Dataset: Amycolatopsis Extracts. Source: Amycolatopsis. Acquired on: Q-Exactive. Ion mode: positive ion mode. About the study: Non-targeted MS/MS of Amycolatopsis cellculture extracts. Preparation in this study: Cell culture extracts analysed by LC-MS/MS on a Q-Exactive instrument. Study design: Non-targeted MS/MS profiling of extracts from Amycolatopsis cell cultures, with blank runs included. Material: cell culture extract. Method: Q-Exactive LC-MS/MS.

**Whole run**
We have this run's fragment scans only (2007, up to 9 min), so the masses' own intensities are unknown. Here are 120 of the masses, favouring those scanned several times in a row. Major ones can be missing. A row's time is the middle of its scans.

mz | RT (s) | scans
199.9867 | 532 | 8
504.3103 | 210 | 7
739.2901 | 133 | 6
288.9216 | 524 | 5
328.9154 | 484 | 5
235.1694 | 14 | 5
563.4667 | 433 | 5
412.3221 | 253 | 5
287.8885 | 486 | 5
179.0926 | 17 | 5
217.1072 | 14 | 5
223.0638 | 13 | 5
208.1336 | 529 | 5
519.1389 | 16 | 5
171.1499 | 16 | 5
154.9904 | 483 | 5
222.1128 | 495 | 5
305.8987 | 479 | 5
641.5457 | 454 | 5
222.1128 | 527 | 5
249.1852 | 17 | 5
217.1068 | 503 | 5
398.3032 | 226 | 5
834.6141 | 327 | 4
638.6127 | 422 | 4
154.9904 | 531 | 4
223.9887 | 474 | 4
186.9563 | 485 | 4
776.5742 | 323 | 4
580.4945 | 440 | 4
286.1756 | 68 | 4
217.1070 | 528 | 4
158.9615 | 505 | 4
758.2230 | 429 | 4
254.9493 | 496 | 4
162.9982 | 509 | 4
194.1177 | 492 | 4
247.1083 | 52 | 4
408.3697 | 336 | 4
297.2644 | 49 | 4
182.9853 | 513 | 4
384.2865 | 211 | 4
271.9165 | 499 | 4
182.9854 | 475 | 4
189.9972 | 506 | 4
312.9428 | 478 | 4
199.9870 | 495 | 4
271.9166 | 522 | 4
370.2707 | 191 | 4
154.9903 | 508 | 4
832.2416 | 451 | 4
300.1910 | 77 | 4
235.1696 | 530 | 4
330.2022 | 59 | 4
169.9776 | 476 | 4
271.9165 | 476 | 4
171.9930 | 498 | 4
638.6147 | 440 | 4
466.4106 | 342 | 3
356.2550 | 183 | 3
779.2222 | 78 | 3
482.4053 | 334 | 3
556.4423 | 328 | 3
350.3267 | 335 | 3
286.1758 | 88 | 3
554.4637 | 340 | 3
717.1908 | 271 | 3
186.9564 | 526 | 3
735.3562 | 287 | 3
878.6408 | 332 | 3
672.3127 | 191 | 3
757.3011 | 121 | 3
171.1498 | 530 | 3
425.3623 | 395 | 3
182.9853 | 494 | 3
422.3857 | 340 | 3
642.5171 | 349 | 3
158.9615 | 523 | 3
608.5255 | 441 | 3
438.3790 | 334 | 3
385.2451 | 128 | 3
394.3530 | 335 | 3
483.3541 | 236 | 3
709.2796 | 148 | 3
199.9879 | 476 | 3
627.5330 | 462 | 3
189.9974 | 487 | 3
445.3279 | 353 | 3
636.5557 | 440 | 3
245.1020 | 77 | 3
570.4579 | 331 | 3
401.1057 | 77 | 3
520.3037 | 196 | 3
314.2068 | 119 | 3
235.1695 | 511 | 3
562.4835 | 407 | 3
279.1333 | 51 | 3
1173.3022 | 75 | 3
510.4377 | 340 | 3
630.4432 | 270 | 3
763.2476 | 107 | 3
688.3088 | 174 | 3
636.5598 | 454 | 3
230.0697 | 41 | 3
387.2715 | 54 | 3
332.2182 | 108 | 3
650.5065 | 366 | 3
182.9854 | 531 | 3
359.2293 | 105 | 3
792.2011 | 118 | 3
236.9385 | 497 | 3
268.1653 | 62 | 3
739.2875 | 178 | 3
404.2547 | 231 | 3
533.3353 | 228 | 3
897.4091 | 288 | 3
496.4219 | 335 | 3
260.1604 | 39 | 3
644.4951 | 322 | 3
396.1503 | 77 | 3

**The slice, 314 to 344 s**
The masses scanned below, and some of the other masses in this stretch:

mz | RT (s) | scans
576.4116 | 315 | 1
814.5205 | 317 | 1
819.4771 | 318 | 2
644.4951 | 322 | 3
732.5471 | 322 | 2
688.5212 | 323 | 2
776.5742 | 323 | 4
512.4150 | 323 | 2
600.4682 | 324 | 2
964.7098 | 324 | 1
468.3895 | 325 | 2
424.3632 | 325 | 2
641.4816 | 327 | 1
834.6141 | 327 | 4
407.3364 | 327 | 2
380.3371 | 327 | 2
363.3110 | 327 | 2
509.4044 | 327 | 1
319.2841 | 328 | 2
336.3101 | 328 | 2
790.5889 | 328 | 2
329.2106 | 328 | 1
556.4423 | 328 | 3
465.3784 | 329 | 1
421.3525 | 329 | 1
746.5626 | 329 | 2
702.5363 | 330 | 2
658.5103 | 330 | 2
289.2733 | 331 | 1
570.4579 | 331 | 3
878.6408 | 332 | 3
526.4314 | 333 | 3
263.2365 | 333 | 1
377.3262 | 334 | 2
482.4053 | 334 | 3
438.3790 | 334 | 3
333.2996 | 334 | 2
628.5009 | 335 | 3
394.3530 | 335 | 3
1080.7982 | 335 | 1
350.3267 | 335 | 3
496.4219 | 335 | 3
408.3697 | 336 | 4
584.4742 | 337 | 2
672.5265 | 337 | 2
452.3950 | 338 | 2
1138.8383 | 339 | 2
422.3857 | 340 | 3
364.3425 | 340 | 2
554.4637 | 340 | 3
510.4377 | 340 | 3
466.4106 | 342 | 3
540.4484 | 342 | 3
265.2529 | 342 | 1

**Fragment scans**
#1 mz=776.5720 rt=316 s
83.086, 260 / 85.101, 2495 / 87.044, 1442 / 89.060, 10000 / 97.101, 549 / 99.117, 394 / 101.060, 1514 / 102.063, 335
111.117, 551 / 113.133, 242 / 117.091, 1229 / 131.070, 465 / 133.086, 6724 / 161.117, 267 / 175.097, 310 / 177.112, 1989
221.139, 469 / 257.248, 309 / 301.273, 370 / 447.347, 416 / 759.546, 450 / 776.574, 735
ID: Peaks explained: 177.112 C8H17O4+, 133.086 C6H13O3+, 101.060 C5H9O2+, 89.060 C4H9O2+, 87.044 C4H7O2+, 85.101 C6H13+. C38H82NO14+; most likely C38H78O14 as [M+NH4]+. No structure assigned. (p = 0.91) Class: Organooxygen compounds.

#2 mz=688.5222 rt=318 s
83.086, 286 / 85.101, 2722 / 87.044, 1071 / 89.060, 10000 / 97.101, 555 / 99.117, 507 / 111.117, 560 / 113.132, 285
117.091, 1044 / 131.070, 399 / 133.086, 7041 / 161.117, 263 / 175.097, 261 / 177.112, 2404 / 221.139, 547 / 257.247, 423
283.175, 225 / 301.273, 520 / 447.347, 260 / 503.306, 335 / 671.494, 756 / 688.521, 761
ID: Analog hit: Polidocanol | CCCCCCCCCCCCOCCOCCOCCOCCOCCOCCOCCOCCOCCO | [M+NH4]+ | delta +88.0524 | +C4H8O2. That gives C34H70O12 ([M+NH4]+). The formula is firmer than the structure.

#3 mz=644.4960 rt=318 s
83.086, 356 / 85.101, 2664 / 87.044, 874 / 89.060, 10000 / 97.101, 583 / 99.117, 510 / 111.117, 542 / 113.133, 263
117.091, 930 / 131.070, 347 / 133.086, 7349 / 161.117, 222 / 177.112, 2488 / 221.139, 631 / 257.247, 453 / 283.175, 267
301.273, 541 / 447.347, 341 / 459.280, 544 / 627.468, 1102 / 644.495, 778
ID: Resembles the [M+NH4]+ spectrum of Polidocanol (CCCCCCCCCCCCOCCOCCOCCOCCOCCOCCOCCOCCOCCO, m/z 600.4681); the precursor differs by +C2H4O. So [M+NH4]+ of C32H66O11. Treat the relationship as a lead only.

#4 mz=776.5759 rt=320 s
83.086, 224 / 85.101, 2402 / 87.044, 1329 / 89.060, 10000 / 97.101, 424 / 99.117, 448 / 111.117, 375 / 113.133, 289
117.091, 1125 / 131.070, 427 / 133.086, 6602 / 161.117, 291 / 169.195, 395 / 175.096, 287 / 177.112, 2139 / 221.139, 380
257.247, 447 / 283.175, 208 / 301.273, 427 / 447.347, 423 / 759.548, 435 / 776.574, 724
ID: C38H82NO14+; most likely C38H78O14 as [M+NH4]+. No structure assigned. (p = 0.91) Class: Organooxygen compounds.

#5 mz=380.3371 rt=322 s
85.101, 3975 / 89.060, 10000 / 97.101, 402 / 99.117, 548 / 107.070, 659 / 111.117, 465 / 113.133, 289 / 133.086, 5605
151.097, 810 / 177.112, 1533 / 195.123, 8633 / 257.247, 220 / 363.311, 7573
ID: Neutral losses: NH3 to 363.311. Fragments: 363.311 C20H43O5+, 195.123 C8H19O5+, 85.101 C6H13+. Likely 3,6,9,12-Tetraoxatetracosan-1-ol, CCCCCCCCCCCCOCCOCCOCCOCCO or a close isomer (C20H42O5, [M+NH4]+). (p = 0.83) Class: Organooxygen compounds.

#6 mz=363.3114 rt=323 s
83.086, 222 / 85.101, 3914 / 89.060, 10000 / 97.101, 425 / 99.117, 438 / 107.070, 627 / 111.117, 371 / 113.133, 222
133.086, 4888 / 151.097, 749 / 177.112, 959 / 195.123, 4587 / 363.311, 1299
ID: Elutes with scan 5, and the two masses fit one molecule, C20H42O5, as [M+NH4]+ there and [M+H]+ here. The ion is then C20H43O5+.

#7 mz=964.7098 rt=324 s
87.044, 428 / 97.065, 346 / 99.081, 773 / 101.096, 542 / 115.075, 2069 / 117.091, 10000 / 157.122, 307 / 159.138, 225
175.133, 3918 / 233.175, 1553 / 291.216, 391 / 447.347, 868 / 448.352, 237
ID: Assigned ions: 175.133 C9H19O3+, 117.091 C6H13O2+. Likely CC(O)COC(C)COC(C)COC(C)COC(C)COC(C)COC(C)COC(C)COC(C)COC(C)COC(C)COC(C)COC(C)COC(C)COC(C)COC(C)CO (C48H98O17, [M+NH4]+). (p = 0.75). Class: Organooxygen compounds.
Structure candidates for C48H98O17 [M+NH4]+, most likely first:
0.75 CC(O)COC(C)COC(C)COC(C)COC(C)COC(C)COC(C)COC(C)COC(C)COC(C)COC(C)COC(C)COC(C)COC(C)COC(C)COC(C)CO
0.25 something else

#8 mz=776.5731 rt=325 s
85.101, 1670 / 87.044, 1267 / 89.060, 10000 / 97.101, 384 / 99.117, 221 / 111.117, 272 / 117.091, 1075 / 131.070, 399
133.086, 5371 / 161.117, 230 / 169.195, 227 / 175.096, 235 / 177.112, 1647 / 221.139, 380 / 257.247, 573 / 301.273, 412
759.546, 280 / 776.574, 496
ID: C38H82NO14+; most likely C38H78O14 as [M+NH4]+. No structure assigned. (p = 0.91) Class: Organooxygen compounds.

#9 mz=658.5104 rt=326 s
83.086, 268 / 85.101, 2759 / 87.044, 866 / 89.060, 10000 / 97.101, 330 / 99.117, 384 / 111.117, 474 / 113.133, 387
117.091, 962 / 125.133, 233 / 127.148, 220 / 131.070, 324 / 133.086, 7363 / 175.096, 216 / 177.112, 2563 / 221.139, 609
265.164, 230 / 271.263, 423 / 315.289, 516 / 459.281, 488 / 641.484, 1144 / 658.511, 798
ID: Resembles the [M+NH4]+ spectrum of Polidocanol (CCCCCCCCCCCCOCCOCCOCCOCCOCCOCCOCCOCCOCCO, m/z 600.4681); the precursor differs by +C3H6O. Formula C33H68O11, [M+NH4]+. The scaffold is a hypothesis.

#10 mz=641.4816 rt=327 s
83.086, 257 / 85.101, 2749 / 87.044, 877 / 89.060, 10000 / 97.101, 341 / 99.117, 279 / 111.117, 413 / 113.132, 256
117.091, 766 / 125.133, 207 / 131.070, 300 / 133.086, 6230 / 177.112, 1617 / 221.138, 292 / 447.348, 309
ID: Comes out with scan 9, and the two masses fit one molecule, C33H68O11, as [M+NH4]+ there and [M+H]+ here. Assigned ions: 133.086 C6H13O3+, 89.060 C4H9O2+, 85.101 C6H13+. [M+H]+ of C33H68O11; a weak lead is C13-Alcohol-10-ethoxylate, CCCCCCCCCCCCCOCCOCCOCCOCCOCCOCCOCCOCCOCCOCCO or something close to it. (p = 0.51). Class: Organooxygen compounds.
Structure candidates for C33H68O11 [M+H]+, most likely first:
0.34 C13-Alcohol-10-ethoxylate, CCCCCCCCCCCCCOCCOCCOCCOCCOCCOCCOCCOCCOCCOCCO
0.03 CC(C)CCCCCCCCCCOCCOCCOCCOCCOCCOCCOCCOCCOCCOCCO
0.63 something else

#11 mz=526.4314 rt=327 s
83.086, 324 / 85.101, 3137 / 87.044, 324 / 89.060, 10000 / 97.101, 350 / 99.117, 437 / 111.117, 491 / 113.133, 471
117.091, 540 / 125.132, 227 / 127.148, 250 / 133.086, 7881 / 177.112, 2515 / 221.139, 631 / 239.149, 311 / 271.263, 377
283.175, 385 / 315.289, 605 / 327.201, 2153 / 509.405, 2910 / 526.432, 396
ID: Fragments: 509.405 C27H57O8+, 85.101 C6H13+. C27H60NO8+; most likely C27H56O8 as [M+NH4]+. No structure assigned. (p = 0.96). Class: Organooxygen compounds.
Structure candidates for C27H56O8 [M+NH4]+, most likely first:
0.19 CCCCCCCCCCCCCOCCOCCOCCOCCOCCOCCOCCO
0.10 CCCCCCCCCCCC(C)OCCOCCOCCOCCOCCOCCOCCO (in silico)
0.71 something else

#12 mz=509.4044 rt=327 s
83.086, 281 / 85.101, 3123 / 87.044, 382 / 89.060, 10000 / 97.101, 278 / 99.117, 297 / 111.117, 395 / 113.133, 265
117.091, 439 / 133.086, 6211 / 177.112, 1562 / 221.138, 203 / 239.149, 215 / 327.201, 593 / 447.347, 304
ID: C27H57O8+; most likely C27H56O8 as [M+H]+. No structure assigned. (p = 0.99). Class: Organooxygen compounds.
Structure candidates for C27H56O8 [M+H]+, most likely first:
0.13 CCCCCCCCCCCCCOCCOCCOCCOCCOCCOCCOCCO
0.09 CC(C)CCCCCCCCCCOCCOCCOCCOCCOCCOCCOCCO
0.78 something else

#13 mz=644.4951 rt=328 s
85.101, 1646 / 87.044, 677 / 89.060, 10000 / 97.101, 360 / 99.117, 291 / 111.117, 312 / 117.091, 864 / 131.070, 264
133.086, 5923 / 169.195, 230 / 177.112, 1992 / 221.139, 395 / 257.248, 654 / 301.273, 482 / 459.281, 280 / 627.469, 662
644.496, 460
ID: Peaks explained: 177.112 C8H17O4+, 133.086 C6H13O3+, 89.060 C4H9O2+, 85.101 C6H13+. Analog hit: Polidocanol | CCCCCCCCCCCCOCCOCCOCCOCCOCCOCCOCCOCCOCCO | [M+NH4]+ | delta +44.0262 | +C2H4O. Ion C32H70NO11+, neutral C32H66O11. Treat the relationship as a lead only.

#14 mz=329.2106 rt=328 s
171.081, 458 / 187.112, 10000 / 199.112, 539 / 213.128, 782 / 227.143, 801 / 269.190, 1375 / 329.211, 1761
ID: C21H29O3+; most likely C21H28O3 as [M+H]+. No structure assigned. (p = 0.99). Class: Prenol lipids.
Structure candidates for C21H28O3 [M+H]+, most likely first:
0.49 methyl 7-oxodehydroabietate, COC(=O)C1(C)CCCC2(C)c3ccc(C(C)C)cc3C(=O)CC12
0.14 COC(=O)C1(C)CCCC2(C)c3cc(O)c(C(C)C)cc3C=CC12
0.06 C=C(C)c1cc(O)cc2c1CCC1C(C)(C(=O)OC)CCCC21C
0.31 something else

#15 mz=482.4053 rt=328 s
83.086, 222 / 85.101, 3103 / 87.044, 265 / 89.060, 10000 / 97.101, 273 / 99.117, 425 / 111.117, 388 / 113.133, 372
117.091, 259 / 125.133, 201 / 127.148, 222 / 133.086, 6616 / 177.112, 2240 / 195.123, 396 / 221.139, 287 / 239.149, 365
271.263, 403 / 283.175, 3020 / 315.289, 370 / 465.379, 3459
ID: Fragments: 465.379 C25H53O7+, 283.175 C12H27O7+, 85.101 C6H13+. C25H56NO7+; most likely C25H52O7 as [M+NH4]+. No structure assigned. (p = 0.99) Class: Organooxygen compounds.

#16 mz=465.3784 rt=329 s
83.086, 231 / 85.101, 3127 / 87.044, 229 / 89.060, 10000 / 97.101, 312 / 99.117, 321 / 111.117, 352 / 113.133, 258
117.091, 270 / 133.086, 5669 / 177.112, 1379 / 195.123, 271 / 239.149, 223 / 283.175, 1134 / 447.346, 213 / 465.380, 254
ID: Appears at about the same time as scan 15, and together they fit one molecule, C25H52O7, as [M+NH4]+ there and [M+H]+ here. So this ion is probably C25H53O7+.

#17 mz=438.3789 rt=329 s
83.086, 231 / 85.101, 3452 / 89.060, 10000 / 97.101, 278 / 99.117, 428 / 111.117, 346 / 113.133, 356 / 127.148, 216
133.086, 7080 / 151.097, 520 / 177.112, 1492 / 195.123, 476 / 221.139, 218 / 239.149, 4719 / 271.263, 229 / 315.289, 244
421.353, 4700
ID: C23H52NO6+; most likely C23H48O6 as [M+NH4]+. No structure assigned. (p = 0.99) Class: Organooxygen compounds.

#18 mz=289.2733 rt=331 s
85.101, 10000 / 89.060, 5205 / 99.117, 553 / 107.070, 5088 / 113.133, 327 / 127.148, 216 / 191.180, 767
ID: Assigned ions: 191.180 C14H23+, 107.070 C4H11O3+, 85.101 C6H13+. C17H37O3+; most likely C17H36O3 as [M+H]+. No structure assigned. (p = 0.98).
Structure candidates for C17H36O3 [M+H]+, most likely first:
0.10 2-(2-tridecoxyethoxy)ethanol, CCCCCCCCCCCCCOCCOCCO
0.90 something else

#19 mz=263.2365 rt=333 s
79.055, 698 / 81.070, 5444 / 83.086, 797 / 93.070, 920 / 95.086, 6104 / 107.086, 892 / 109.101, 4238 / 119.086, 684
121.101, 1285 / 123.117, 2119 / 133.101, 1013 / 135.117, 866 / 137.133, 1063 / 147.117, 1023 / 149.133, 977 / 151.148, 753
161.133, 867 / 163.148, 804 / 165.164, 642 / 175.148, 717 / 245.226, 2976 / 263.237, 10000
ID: Assigned ions: 109.101 C8H13+, 95.086 C7H11+, 81.070 C6H9+. The ion is C18H31O+. (p = 1.00) Class: Fatty Acyls.

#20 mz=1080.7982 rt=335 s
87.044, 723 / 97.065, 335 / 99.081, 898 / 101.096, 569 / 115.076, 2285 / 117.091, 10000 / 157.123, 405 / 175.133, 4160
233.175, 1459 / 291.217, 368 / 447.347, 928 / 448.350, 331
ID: Fragments: 175.133 C9H19O3+, 117.091 C6H13O2+. Tentatively CC(O)COC(C)COC(C)COC(C)COC(C)COC(C)COC(C)COC(C)COC(C)COC(C)COC(C)COC(C)COC(C)COC(C)COC(C)COC(C)COC(C)COC(C)CO (C54H110O19, [M+NH4]+). (p = 0.64). Class: Organooxygen compounds.
Structure candidates for C54H110O19 [M+NH4]+, most likely first:
0.64 CC(O)COC(C)COC(C)COC(C)COC(C)COC(C)COC(C)COC(C)COC(C)COC(C)COC(C)COC(C)COC(C)COC(C)COC(C)COC(C)COC(C)COC(C)CO
0.36 something else

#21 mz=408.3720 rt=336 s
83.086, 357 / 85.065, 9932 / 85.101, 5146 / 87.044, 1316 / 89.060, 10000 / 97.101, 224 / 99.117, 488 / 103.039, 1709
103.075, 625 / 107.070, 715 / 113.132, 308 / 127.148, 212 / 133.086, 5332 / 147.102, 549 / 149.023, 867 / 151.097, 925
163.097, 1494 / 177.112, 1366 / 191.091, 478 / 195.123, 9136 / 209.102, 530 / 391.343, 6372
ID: Assigned ions: 391.343 C22H47O5+, 195.123 C8H19O5+, 85.065 C5H9O+. C22H50NO5+; most likely C22H46O5 as [M+NH4]+. No structure assigned. (p = 0.97).
Structure candidates for C22H46O5 [M+NH4]+, most likely first:
0.41 2-[2-[2-(2-tetradecoxyethoxy)ethoxy]ethoxy]ethanol, CCCCCCCCCCCCCCOCCOCCOCCOCCO
0.59 something else

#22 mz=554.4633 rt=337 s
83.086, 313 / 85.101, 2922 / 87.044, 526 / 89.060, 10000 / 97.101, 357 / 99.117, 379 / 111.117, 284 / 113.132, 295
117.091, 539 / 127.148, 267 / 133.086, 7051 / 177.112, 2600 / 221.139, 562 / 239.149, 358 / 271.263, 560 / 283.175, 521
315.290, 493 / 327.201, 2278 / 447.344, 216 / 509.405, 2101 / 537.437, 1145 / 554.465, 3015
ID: Peaks explained: 537.437 C29H61O8+, 509.405 C27H57O8+, 327.201 C14H31O8+, 85.101 C6H13+. C29H64NO8+; most likely C29H60O8 as [M+NH4]+. No structure assigned. (p = 0.97). Class: Organooxygen compounds.
Structure candidates for C29H60O8 [M+NH4]+, most likely first:
0.48 CCCCCCCCCCCCCCCOCCOCCOCCOCCOCCOCCOCCO
0.52 something else

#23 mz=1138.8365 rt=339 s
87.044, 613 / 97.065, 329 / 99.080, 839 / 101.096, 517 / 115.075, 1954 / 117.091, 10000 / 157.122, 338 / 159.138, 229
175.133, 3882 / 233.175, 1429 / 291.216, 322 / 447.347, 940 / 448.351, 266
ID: Tentatively CC(O)COC(C)COC(C)COC(C)COC(C)COC(C)COC(C)COC(C)COC(C)COC(C)COC(C)COC(C)COC(C)COC(C)COC(C)COC(C)COC(C)COC(C)COC(C)CO (C57H116O20, [M+NH4]+). (p = 0.62).
Structure candidates for C57H116O20 [M+NH4]+, most likely first:
0.62 CC(O)COC(C)COC(C)COC(C)COC(C)COC(C)COC(C)COC(C)COC(C)COC(C)COC(C)COC(C)COC(C)COC(C)COC(C)COC(C)COC(C)COC(C)COC(C)CO
0.38 something else

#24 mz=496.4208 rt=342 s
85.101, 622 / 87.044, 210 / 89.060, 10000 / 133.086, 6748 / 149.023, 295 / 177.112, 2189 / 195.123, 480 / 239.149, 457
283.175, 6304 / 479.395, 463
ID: C26H58NO7+; most likely C26H54O7 as [M+NH4]+. No structure assigned. (p = 0.92) Class: Organooxygen compounds.

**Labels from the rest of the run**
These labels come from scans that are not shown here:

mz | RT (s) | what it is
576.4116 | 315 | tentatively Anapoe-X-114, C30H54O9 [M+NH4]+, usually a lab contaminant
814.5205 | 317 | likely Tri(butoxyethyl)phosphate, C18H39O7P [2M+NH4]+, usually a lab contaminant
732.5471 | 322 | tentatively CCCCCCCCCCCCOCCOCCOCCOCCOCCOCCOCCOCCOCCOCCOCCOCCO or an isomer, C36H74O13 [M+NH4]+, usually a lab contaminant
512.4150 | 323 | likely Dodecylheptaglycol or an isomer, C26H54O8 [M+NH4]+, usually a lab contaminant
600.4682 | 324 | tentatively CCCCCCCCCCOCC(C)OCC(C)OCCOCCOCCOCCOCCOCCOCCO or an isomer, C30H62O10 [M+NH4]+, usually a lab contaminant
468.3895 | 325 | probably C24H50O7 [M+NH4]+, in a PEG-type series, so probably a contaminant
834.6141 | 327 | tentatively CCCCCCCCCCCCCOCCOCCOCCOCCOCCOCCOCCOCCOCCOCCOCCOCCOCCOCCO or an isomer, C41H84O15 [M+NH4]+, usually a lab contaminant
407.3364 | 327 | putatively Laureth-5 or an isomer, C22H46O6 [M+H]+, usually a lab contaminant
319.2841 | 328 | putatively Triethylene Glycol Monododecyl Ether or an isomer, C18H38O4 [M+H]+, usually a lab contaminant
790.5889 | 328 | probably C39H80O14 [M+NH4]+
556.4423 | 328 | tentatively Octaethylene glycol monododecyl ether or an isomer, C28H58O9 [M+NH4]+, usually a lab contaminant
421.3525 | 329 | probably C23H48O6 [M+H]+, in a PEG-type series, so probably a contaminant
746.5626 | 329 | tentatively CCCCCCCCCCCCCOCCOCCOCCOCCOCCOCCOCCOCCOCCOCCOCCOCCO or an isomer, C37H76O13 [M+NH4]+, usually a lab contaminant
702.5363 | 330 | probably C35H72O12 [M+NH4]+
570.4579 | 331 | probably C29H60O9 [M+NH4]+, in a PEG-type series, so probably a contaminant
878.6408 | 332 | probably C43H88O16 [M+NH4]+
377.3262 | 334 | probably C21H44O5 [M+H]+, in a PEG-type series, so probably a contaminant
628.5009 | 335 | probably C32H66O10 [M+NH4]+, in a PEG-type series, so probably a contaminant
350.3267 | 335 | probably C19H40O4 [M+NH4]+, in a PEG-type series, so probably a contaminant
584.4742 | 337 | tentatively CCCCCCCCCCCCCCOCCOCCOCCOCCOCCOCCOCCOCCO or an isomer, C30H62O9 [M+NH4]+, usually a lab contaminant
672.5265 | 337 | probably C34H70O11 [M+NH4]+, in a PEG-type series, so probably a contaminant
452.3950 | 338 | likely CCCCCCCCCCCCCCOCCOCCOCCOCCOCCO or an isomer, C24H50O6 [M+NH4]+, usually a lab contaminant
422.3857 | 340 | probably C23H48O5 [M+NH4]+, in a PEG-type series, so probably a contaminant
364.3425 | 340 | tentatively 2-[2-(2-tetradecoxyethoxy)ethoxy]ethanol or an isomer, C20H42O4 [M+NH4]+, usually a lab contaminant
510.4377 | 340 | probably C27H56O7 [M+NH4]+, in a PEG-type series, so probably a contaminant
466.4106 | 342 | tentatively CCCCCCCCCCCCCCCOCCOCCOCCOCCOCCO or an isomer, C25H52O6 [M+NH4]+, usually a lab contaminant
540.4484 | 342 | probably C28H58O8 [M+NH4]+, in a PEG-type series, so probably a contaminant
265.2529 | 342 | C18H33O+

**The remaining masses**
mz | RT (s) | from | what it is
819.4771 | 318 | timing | probably [2M+Na]+ of the molecule that gives 814.5205 (likely Tri(butoxyethyl)phosphate), usually a lab contaminant
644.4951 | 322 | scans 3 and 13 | probably C32H66O11 [M+NH4]+, in a PEG-type series, so probably a contaminant
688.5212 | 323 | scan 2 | probably C34H70O12 [M+NH4]+, in a PEG-type series, so probably a contaminant
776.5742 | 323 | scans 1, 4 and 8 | probably C38H78O14 [M+NH4]+, in a PEG-type series, so probably a contaminant
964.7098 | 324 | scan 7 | likely CC(O)COC(C)COC(C)COC(C)COC(C)COC(C)COC(C)COC(C)COC(C)COC(C)COC(C)COC(C)COC(C)COC(C)COC(C)COC(C)CO, C48H98O17 [M+NH4]+, usually a lab contaminant
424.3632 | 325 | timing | probably [M+NH4]+ of the molecule that gives 407.3364 (putatively Laureth-5 or an isomer), usually a lab contaminant
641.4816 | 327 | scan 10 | tentatively C13-Alcohol-10-ethoxylate or an isomer, C33H68O11 [M+H]+, usually a lab contaminant
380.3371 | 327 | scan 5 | likely 3,6,9,12-Tetraoxatetracosan-1-ol or an isomer, C20H42O5 [M+NH4]+, usually a lab contaminant
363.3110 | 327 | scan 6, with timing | probably [M+H]+ of the molecule that gives 380.3371 (likely 3,6,9,12-Tetraoxatetracosan-1-ol or an isomer), usually a lab contaminant
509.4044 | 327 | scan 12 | probably C27H56O8 [M+H]+, in a PEG-type series, so probably a contaminant
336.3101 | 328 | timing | probably [M+NH4]+ of the molecule that gives 319.2841 (putatively Triethylene Glycol Monododecyl Ether or an isomer), usually a lab contaminant
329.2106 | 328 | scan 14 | probably C21H28O3 [M+H]+
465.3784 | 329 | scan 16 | probably C25H52O7 [M+H]+, in a PEG-type series, so probably a contaminant
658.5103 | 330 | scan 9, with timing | probably [M+NH4]+ of the molecule that gives 641.4816 (tentatively C13-Alcohol-10-ethoxylate or an isomer), usually a lab contaminant
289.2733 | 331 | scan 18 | probably C17H36O3 [M+H]+, in a PEG-type series, so probably a contaminant
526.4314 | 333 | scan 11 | probably C27H56O8 [M+NH4]+, in a PEG-type series, so probably a contaminant
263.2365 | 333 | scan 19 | C18H31O+
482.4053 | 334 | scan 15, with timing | probably [M+NH4]+ of the molecule that gives 465.3784 (C25H52O7), in a PEG-type series, so probably a contaminant
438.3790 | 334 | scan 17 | probably C23H48O6 [M+NH4]+, in a PEG-type series, so probably a contaminant
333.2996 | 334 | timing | probably [M+H]+ of the molecule that gives 350.3267 (C19H40O4), in a PEG-type series, so probably a contaminant
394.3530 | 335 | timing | probably [M+NH4]+ of the molecule that gives 377.3262 (C21H44O5), in a PEG-type series, so probably a contaminant
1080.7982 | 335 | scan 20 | tentatively CC(O)COC(C)COC(C)COC(C)COC(C)COC(C)COC(C)COC(C)COC(C)COC(C)COC(C)COC(C)COC(C)COC(C)COC(C)COC(C)COC(C)COC(C)CO, C54H110O19 [M+NH4]+, usually a lab contaminant
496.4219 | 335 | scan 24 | probably C26H54O7 [M+NH4]+, in a PEG-type series, so probably a contaminant
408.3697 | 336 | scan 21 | probably C22H46O5 [M+NH4]+, in a PEG-type series, so probably a contaminant
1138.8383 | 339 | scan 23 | tentatively CC(O)COC(C)COC(C)COC(C)COC(C)COC(C)COC(C)COC(C)COC(C)COC(C)COC(C)COC(C)COC(C)COC(C)COC(C)COC(C)COC(C)COC(C)COC(C)CO, C57H116O20 [M+NH4]+, usually a lab contaminant
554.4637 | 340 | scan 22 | probably C29H60O8 [M+NH4]+, in a PEG-type series, so probably a contaminant

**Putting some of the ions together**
- At 317 s, 2 masses probably come from one molecule, likely Tri(butoxyethyl)phosphate (C18H39O7P), usually a lab contaminant: 814.5205 [2M+NH4]+ and 819.4771 [2M+Na]+.
- At 327 s, 2 masses probably come from one molecule, tentatively C13-Alcohol-10-ethoxylate or an isomer (C33H68O11), usually a lab contaminant: 641.4816 [M+H]+ and 658.5103 [M+NH4]+.
- At 327 s, 2 masses probably come from one molecule, putatively Laureth-5 or an isomer (C22H46O6), usually a lab contaminant: 407.3364 [M+H]+ and 424.3632 [M+NH4]+.
- At 327 s, 2 masses probably come from one molecule, likely 3,6,9,12-Tetraoxatetracosan-1-ol or an isomer (C20H42O5), usually a lab contaminant: 380.3371 [M+NH4]+ and 363.3110 [M+H]+.
- At 328 s, 2 masses probably come from one molecule, putatively Triethylene Glycol Monododecyl Ether or an isomer (C18H38O4), usually a lab contaminant: 319.2841 [M+H]+ and 336.3101 [M+NH4]+.
- At 329 s, 2 masses probably come from one molecule, C25H52O7, in a PEG-type series, so probably a contaminant: 465.3784 [M+H]+ and 482.4053 [M+NH4]+.
- At 334 s, 2 masses probably come from one molecule, C21H44O5, in a PEG-type series, so probably a contaminant: 377.3262 [M+H]+ and 394.3530 [M+NH4]+.
- At 335 s, 2 masses probably come from one molecule, C19H40O4, in a PEG-type series, so probably a contaminant: 350.3267 [M+NH4]+ and 333.2996 [M+H]+.